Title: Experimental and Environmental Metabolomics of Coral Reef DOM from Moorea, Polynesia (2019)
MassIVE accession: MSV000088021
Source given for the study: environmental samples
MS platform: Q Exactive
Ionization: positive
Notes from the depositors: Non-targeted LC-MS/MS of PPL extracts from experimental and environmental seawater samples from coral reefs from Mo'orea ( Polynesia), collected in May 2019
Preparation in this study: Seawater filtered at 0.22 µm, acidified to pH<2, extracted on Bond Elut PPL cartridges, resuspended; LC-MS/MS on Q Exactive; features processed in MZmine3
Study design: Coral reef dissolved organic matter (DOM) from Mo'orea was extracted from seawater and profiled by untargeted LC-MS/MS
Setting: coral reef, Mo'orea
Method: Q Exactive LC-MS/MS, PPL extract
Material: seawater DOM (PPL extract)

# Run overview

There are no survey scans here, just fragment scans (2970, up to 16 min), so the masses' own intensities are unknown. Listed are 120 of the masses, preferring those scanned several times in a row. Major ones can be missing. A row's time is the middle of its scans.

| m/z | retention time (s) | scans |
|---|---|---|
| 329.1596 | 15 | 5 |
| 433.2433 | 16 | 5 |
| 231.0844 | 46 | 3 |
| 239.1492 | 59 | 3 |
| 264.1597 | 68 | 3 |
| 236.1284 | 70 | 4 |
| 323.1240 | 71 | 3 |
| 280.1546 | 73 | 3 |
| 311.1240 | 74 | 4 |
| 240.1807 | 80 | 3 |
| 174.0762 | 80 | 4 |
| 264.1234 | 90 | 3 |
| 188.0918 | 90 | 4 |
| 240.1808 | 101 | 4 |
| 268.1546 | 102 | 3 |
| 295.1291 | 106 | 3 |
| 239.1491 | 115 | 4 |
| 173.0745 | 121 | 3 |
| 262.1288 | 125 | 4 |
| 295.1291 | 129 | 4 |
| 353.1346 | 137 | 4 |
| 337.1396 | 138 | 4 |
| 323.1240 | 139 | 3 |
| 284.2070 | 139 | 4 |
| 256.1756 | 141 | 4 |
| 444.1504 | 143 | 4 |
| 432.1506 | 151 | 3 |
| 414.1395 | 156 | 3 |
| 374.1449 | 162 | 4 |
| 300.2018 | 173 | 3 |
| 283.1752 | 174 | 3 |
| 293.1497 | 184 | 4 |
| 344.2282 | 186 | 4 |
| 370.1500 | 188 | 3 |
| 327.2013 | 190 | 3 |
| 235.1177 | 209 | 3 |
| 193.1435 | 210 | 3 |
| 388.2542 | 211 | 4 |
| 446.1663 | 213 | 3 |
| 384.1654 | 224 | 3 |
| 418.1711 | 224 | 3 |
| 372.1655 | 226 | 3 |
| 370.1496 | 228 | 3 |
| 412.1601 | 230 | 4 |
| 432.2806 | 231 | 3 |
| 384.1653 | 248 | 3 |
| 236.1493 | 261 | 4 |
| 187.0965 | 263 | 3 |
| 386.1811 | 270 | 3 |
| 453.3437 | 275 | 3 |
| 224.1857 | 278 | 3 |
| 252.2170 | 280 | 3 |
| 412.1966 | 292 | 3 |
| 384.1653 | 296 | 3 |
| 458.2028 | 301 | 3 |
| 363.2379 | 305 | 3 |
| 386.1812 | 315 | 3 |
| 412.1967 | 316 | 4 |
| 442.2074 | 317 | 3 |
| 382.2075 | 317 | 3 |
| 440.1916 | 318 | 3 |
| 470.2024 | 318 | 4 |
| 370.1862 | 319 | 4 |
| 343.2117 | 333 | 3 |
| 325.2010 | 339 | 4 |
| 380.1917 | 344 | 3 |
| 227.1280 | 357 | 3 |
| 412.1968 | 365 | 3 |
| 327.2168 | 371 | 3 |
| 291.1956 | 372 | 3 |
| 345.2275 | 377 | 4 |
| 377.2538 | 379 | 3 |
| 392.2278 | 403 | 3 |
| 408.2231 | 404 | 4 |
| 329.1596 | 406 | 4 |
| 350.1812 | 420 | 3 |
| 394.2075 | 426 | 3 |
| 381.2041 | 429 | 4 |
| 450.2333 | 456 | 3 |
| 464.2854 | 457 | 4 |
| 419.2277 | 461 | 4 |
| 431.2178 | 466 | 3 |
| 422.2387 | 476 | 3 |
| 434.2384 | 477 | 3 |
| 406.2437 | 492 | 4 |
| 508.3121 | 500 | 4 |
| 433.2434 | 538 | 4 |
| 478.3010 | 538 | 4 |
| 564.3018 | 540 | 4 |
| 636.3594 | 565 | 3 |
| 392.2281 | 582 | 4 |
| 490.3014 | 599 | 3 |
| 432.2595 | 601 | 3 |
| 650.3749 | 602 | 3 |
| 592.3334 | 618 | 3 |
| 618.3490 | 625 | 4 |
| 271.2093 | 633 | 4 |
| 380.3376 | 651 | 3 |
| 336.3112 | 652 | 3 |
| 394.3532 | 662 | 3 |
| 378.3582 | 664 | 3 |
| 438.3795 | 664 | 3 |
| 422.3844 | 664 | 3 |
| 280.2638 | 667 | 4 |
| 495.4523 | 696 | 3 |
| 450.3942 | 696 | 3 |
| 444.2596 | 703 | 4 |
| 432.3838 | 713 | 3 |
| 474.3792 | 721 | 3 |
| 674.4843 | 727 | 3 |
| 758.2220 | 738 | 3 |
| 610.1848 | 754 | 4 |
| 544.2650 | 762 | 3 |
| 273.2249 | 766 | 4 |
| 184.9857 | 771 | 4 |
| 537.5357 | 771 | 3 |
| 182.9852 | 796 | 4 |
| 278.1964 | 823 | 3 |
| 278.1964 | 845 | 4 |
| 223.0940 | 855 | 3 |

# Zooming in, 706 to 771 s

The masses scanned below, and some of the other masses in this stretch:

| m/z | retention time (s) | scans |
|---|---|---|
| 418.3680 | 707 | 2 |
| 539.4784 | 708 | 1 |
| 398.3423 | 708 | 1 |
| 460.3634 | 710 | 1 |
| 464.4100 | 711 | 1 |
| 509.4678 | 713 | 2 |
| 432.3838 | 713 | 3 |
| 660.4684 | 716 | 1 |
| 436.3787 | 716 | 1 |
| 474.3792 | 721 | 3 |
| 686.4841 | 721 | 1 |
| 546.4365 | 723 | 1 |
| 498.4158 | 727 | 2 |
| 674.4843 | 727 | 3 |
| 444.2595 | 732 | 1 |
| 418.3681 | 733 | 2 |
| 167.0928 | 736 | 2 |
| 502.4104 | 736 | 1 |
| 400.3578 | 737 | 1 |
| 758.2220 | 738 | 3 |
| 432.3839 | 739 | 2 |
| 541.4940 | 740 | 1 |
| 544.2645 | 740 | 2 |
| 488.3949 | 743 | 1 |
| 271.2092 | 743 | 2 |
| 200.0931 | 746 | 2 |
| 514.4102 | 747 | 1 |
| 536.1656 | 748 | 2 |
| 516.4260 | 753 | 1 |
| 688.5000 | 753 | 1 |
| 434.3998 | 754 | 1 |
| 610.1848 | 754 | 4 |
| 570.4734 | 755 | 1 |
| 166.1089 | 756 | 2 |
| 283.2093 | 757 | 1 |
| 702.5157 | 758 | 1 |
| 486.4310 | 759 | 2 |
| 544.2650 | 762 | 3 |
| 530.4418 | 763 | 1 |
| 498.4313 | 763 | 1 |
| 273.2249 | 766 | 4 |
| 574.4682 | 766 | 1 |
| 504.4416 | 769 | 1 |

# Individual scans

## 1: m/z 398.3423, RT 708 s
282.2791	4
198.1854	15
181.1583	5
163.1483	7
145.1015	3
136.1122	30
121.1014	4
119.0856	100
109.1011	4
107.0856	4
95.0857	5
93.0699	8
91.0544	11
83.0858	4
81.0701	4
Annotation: Ion formula C27H44NO+; adduct and structure open.
Assigned peaks:
- 81.0701 C6H9+
- 83.0858 C6H11+
- 91.0544 C7H7+
- 93.0699 C7H9+
- 95.0857 C7H11+
- 119.0856 C9H11+
- 121.1014 C9H13+
- 136.1122 C9H14N+
- 163.1483 C12H19+
- 181.1583 C12H21O+
- 198.1854 C12H24NO+
- 282.2791 C18H36NO+

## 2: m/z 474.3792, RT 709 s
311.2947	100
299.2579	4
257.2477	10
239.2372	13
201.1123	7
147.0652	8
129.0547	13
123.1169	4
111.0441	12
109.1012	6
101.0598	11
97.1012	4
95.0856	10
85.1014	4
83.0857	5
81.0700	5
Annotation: Best ion formula, uncertain: C26H52NO6+.
Assigned peaks:
- 81.0700 C6H9+
- 83.0857 C6H11+
- 95.0856 C7H11+
- 97.1012 C7H13+
- 101.0598 C5H9O2+
- 109.1012 C8H13+
- 111.0441 C6H7O2+
- 123.1169 C9H15+
- 201.1123 C10H17O4+
- 239.2372 C16H31O+
- 257.2477 C16H33O2+
- 311.2947 C20H39O2+

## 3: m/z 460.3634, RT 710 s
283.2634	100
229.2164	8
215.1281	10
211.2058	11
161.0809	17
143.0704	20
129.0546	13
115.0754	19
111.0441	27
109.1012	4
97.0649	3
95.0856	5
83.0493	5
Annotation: Likely formula C25H46O6 ([M+NH4]+, ion C25H50NO6+). Class: Fatty Acyls.
Assigned peaks:
- 83.0493 C5H7O+
- 95.0856 C7H11+
- 111.0441 C6H7O2+
- 115.0754 C6H11O2+
- 143.0704 C7H11O3+
- 161.0809 C7H13O4+
- 211.2058 C14H27O+
- 215.1281 C11H19O4+
- 229.2164 C14H29O2+
- 283.2634 C18H35O2+

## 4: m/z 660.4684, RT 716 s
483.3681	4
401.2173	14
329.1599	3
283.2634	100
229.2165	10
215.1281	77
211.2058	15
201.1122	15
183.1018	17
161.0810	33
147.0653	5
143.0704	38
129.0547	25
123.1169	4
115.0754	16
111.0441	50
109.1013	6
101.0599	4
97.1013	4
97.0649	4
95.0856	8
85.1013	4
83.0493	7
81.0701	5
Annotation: Likely formula C35H62O10 ([M+NH4]+, ion C35H66NO10+).
Assigned peaks:
- 81.0701 C6H9+
- 83.0493 C5H7O+
- 95.0856 C7H11+
- 109.1013 C8H13+
- 111.0441 C6H7O2+
- 115.0754 C6H11O2+
- 123.1169 C9H15+
- 143.0704 C7H11O3+
- 161.0810 C7H13O4+
- 183.1018 C10H15O3+
- 201.1122 C10H17O4+
- 211.2058 C14H27O+
- 215.1281 C11H19O4+
- 229.2165 C14H29O2+
- 283.2634 C18H35O2+
- 401.2173 C20H33O8+
- 483.3681 C28H51O6+

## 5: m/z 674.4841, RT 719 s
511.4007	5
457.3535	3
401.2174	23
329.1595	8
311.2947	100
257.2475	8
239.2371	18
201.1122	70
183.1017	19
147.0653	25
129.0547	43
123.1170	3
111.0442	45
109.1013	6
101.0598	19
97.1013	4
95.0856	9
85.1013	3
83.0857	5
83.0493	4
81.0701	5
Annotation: Likely formula C36H64O10 ([M+NH4]+, ion C36H68NO10+).
Assigned peaks:
- 81.0701 C6H9+
- 83.0493 C5H7O+
- 83.0857 C6H11+
- 95.0856 C7H11+
- 101.0598 C5H9O2+
- 109.1013 C8H13+
- 111.0442 C6H7O2+
- 183.1017 C10H15O3+
- 201.1122 C10H17O4+
- 239.2371 C16H31O+
- 257.2475 C16H33O2+
- 311.2947 C20H39O2+
- 329.1595 C16H25O7+
- 401.2174 C20H33O8+
- 511.4007 C30H55O6+

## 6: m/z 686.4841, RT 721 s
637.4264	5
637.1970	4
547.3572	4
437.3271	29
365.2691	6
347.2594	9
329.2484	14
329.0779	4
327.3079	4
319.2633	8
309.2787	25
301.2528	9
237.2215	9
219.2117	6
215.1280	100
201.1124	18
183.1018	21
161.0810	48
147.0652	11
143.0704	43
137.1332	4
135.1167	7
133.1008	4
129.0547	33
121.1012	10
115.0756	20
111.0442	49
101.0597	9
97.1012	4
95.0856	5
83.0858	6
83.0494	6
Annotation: Best ion formula, uncertain: C37H68NO10+.
Assigned peaks:
- 83.0494 C5H7O+
- 83.0858 C6H11+
- 95.0856 C7H11+
- 97.1012 C7H13+
- 101.0597 C5H9O2+
- 111.0442 C6H7O2+
- 115.0756 C6H11O2+
- 121.1012 C9H13+
- 133.1008 C10H13+
- 135.1167 C10H15+
- 143.0704 C7H11O3+
- 161.0810 C7H13O4+
- 183.1018 C10H15O3+
- 201.1124 C10H17O4+
- 215.1280 C11H19O4+
- 219.2117 C16H27+
- 237.2215 C16H29O+
- 301.2528 C21H33O+
- 309.2787 C20H37O2+
- 319.2633 C21H35O2+
- 329.2484 C22H33O2+
- 347.2594 C22H35O3+
- 365.2691 C22H37O4+
- 437.3271 C26H45O5+

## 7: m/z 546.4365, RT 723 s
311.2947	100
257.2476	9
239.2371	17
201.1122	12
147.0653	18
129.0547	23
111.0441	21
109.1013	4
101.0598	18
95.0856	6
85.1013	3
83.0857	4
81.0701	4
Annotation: Ion formula C30H60NO7+; adduct and structure open.
Assigned peaks:
- 81.0701 C6H9+
- 95.0856 C7H11+
- 101.0598 C5H9O2+
- 109.1013 C8H13+
- 111.0441 C6H7O2+
- 201.1122 C10H17O4+
- 239.2371 C16H31O+
- 257.2476 C16H33O2+
- 311.2947 C20H39O2+

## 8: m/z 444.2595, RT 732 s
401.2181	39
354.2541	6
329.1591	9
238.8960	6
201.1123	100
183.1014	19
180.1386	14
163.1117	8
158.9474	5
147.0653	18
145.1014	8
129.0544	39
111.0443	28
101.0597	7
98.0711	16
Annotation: Formula candidates: C22H38NO8+, score 0.89. Under C22H38NO8+: peaks explained: 401.2181 C20H33O8+, 329.1591 C16H25O7+, 201.1123 C10H17O4+, 183.1014 C10H15O3+, 180.1386 C11H18NO+, 163.1117 C11H15O+, 145.1014 C11H13+, 111.0443 C6H7O2+, 101.0597 C5H9O2+.

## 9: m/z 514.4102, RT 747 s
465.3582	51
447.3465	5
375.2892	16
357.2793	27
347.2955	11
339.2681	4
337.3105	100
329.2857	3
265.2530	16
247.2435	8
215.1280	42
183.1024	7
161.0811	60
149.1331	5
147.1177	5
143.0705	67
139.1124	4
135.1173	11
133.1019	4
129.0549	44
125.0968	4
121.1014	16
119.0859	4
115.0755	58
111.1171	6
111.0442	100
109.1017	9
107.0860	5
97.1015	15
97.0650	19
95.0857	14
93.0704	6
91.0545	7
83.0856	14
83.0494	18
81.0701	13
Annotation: Best ion formula, uncertain: C29H56NO6+.
Assigned peaks:
- 81.0701 C6H9+
- 83.0494 C5H7O+
- 83.0856 C6H11+
- 91.0545 C7H7+
- 93.0704 C7H9+
- 95.0857 C7H11+
- 97.0650 C6H9O+
- 97.1015 C7H13+
- 107.0860 C8H11+
- 109.1017 C8H13+
- 111.0442 C6H7O2+
- 111.1171 C8H15+
- 115.0755 C6H11O2+
- 121.1014 C9H13+
- 125.0968 C8H13O+
- 135.1173 C10H15+
- 139.1124 C9H15O+
- 143.0705 C7H11O3+
- 147.1177 C11H15+
- 149.1331 C11H17+
- 161.0811 C7H13O4+
- 183.1024 C10H15O3+
- 215.1280 C11H19O4+
- 265.2530 C18H33O+
- 337.3105 C22H41O2+
- 447.3465 C28H47O4+
- 465.3582 C28H49O5+

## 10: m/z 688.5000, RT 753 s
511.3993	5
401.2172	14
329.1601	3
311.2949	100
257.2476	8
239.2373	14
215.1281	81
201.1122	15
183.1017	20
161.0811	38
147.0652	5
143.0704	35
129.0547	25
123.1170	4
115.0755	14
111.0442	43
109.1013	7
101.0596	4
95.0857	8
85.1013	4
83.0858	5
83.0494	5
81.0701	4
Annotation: Likely formula C37H66O10 ([M+NH4]+, ion C37H70NO10+).
Assigned peaks:
- 81.0701 C6H9+
- 83.0494 C5H7O+
- 83.0858 C6H11+
- 85.1013 C6H13+
- 95.0857 C7H11+
- 109.1013 C8H13+
- 111.0442 C6H7O2+
- 115.0755 C6H11O2+
- 123.1170 C9H15+
- 143.0704 C7H11O3+
- 161.0811 C7H13O4+
- 183.1017 C10H15O3+
- 201.1122 C10H17O4+
- 215.1281 C11H19O4+
- 239.2373 C16H31O+
- 257.2476 C16H33O2+
- 311.2949 C20H39O2+
- 401.2172 C20H33O8+
- 511.3993 C30H55O6+

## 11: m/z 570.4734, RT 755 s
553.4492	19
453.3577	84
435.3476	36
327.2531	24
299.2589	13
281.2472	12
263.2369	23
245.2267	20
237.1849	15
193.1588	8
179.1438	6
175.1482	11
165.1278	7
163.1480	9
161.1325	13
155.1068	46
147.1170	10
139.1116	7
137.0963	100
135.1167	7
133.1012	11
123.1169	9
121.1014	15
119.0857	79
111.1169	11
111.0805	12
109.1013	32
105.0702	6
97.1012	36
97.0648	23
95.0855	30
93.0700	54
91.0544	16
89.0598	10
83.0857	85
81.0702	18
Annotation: Likely formula C33H60O6 ([M+NH4]+, ion C33H64NO6+).
Assigned peaks:
- 81.0702 C6H9+
- 83.0857 C6H11+
- 91.0544 C7H7+
- 93.0700 C7H9+
- 95.0855 C7H11+
- 97.0648 C6H9O+
- 97.1012 C7H13+
- 105.0702 C8H9+
- 109.1013 C8H13+
- 111.0805 C7H11O+
- 111.1169 C8H15+
- 119.0857 C9H11+
- 121.1014 C9H13+
- 123.1169 C9H15+
- 133.1012 C10H13+
- 135.1167 C10H15+
- 137.0963 C9H13O+
- 139.1116 C9H15O+
- 147.1170 C11H15+
- 155.1068 C9H15O2+
- 161.1325 C12H17+
- 163.1480 C12H19+
- 165.1278 C11H17O+
- 175.1482 C13H19+
- 179.1438 C12H19O+
- 193.1588 C13H21O+
- 237.1849 C15H25O2+
- 245.2267 C18H29+
- 263.2369 C18H31O+
- 281.2472 C18H33O2+
- 299.2589 C18H35O3+
- 327.2531 C19H35O4+
- 453.3577 C27H49O5+

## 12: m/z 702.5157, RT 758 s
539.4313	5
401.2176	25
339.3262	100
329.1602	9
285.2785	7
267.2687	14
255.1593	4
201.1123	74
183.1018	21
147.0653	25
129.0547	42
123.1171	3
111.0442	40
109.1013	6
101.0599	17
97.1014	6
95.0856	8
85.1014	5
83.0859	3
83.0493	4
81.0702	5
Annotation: Likely formula C38H68O10 ([M+NH4]+, ion C38H72NO10+).
Assigned peaks:
- 81.0702 C6H9+
- 85.1014 C6H13+
- 95.0856 C7H11+
- 97.1014 C7H13+
- 101.0599 C5H9O2+
- 109.1013 C8H13+
- 111.0442 C6H7O2+
- 183.1018 C10H15O3+
- 201.1123 C10H17O4+
- 267.2687 C18H35O+
- 285.2785 C18H37O2+
- 329.1602 C16H25O7+
- 339.3262 C22H43O2+
- 401.2176 C20H33O8+
- 539.4313 C32H59O6+

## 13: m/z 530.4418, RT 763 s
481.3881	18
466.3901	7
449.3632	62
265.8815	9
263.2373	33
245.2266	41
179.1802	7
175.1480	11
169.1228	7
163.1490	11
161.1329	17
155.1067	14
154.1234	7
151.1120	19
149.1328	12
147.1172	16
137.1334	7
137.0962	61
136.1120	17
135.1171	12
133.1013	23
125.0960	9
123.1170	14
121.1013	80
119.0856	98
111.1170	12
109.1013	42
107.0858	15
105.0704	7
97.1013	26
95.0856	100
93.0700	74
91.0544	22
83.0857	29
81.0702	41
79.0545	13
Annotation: Best ion formula, uncertain: C30H60NO6+.
Assigned peaks:
- 79.0545 C6H7+
- 81.0702 C6H9+
- 83.0857 C6H11+
- 91.0544 C7H7+
- 93.0700 C7H9+
- 95.0856 C7H11+
- 97.1013 C7H13+
- 105.0704 C8H9+
- 107.0858 C8H11+
- 109.1013 C8H13+
- 111.1170 C8H15+
- 119.0856 C9H11+
- 121.1013 C9H13+
- 123.1170 C9H15+
- 125.0960 C8H13O+
- 133.1013 C10H13+
- 135.1171 C10H15+
- 137.0962 C9H13O+
- 137.1334 C10H17+
- 147.1172 C11H15+
- 149.1328 C11H17+
- 151.1120 C10H15O+
- 154.1234 C9H16NO+
- 155.1067 C9H15O2+
- 161.1329 C12H17+
- 163.1490 C12H19+
- 169.1228 C10H17O2+
- 175.1480 C13H19+
- 179.1802 C13H23+
- 245.2266 C18H29+
- 263.2373 C18H31O+
- 449.3632 C28H49O4+
- 466.3901 C28H52NO4+
- 481.3881 C29H53O5+

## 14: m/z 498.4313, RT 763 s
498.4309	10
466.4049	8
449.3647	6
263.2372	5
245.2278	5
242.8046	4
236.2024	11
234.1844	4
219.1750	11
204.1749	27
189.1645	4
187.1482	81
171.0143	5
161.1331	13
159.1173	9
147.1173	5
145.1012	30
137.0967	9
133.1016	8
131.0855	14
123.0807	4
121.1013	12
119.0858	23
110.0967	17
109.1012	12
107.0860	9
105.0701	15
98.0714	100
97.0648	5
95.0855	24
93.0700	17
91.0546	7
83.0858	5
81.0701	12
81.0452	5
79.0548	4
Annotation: Best ion formula, uncertain: C33H56NO2+.
Assigned peaks:
- 81.0701 C6H9+
- 83.0858 C6H11+
- 91.0546 C7H7+
- 93.0700 C7H9+
- 95.0855 C7H11+
- 97.0648 C6H9O+
- 105.0701 C8H9+
- 107.0860 C8H11+
- 109.1012 C8H13+
- 110.0967 C7H12N+
- 119.0858 C9H11+
- 121.1013 C9H13+
- 131.0855 C10H11+
- 133.1016 C10H13+
- 137.0967 C9H13O+
- 145.1012 C11H13+
- 147.1173 C11H15+
- 159.1173 C12H15+
- 161.1331 C12H17+
- 187.1482 C14H19+
- 189.1645 C14H21+
- 204.1749 C14H22N+
- 219.1750 C15H23O+
- 263.2372 C18H31O+
- 466.4049 C32H52NO+ (CH4O lost)
- 498.4309 precursor

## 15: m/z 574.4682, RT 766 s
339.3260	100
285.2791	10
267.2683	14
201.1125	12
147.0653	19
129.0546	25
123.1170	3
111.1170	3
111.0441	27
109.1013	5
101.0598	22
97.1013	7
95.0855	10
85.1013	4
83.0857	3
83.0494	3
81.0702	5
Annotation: Ion formula C32H64NO7+; adduct and structure open. Class: Fatty Acyls.
Assigned peaks:
- 81.0702 C6H9+
- 85.1013 C6H13+
- 95.0855 C7H11+
- 97.1013 C7H13+
- 101.0598 C5H9O2+
- 109.1013 C8H13+
- 111.0441 C6H7O2+
- 201.1125 C10H17O4+
- 267.2683 C18H35O+
- 285.2791 C18H37O2+
- 339.3260 C22H43O2+

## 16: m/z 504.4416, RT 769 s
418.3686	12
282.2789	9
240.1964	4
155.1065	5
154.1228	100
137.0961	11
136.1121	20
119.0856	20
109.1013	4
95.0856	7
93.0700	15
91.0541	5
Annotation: Ion formula C32H58NO3+; adduct and structure open. Class: Fatty Acyls.
Assigned peaks:
- 91.0541 C7H7+
- 93.0700 C7H9+
- 95.0856 C7H11+
- 119.0856 C9H11+
- 136.1121 C9H14N+
- 137.0961 C9H13O+
- 154.1228 C9H16NO+
- 155.1065 C9H15O2+
- 240.1964 C14H26NO2+
- 282.2789 C18H36NO+
- 418.3686 C27H48NO2+ (C5H10O lost)

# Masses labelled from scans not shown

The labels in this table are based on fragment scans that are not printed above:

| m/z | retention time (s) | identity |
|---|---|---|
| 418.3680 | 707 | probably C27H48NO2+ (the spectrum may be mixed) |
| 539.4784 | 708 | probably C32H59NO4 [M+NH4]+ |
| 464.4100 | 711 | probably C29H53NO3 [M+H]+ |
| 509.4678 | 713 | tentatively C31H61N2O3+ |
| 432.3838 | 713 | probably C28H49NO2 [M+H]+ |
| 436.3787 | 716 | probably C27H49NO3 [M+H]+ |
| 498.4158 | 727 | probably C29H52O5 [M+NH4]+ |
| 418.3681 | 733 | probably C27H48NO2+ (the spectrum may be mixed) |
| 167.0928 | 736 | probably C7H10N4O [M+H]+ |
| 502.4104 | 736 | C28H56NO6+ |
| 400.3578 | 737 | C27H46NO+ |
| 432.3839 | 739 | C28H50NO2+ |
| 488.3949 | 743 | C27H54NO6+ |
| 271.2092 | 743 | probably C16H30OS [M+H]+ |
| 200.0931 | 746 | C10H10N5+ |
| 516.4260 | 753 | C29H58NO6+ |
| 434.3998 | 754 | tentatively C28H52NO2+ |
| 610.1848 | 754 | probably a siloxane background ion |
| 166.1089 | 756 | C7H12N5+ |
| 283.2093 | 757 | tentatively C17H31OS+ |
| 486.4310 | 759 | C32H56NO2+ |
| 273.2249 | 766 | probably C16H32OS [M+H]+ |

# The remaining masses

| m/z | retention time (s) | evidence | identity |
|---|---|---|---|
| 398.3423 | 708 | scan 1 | C27H44NO+ |
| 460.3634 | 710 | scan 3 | probably C25H46O6 [M+NH4]+ |
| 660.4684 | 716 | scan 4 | probably C35H62O10 [M+NH4]+ |
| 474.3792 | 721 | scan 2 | tentatively C26H52NO6+ |
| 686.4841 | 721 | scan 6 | tentatively C37H68NO10+ |
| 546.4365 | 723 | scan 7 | C30H60NO7+ |
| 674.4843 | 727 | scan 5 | probably C36H64O10 [M+NH4]+ |
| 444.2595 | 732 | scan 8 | unlabelled |
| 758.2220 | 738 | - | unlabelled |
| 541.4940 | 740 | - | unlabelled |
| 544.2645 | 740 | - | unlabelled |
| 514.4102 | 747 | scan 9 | tentatively C29H56NO6+ |
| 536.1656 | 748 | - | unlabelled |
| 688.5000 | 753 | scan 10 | probably C37H66O10 [M+NH4]+ |
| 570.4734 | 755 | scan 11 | probably C33H60O6 [M+NH4]+ |
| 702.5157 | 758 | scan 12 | probably C38H68O10 [M+NH4]+ |
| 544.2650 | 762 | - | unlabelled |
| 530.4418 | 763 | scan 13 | tentatively C30H60NO6+ |
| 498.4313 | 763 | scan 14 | tentatively C33H56NO2+ |
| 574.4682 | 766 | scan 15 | C32H64NO7+ |
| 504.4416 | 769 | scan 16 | C32H58NO3+ |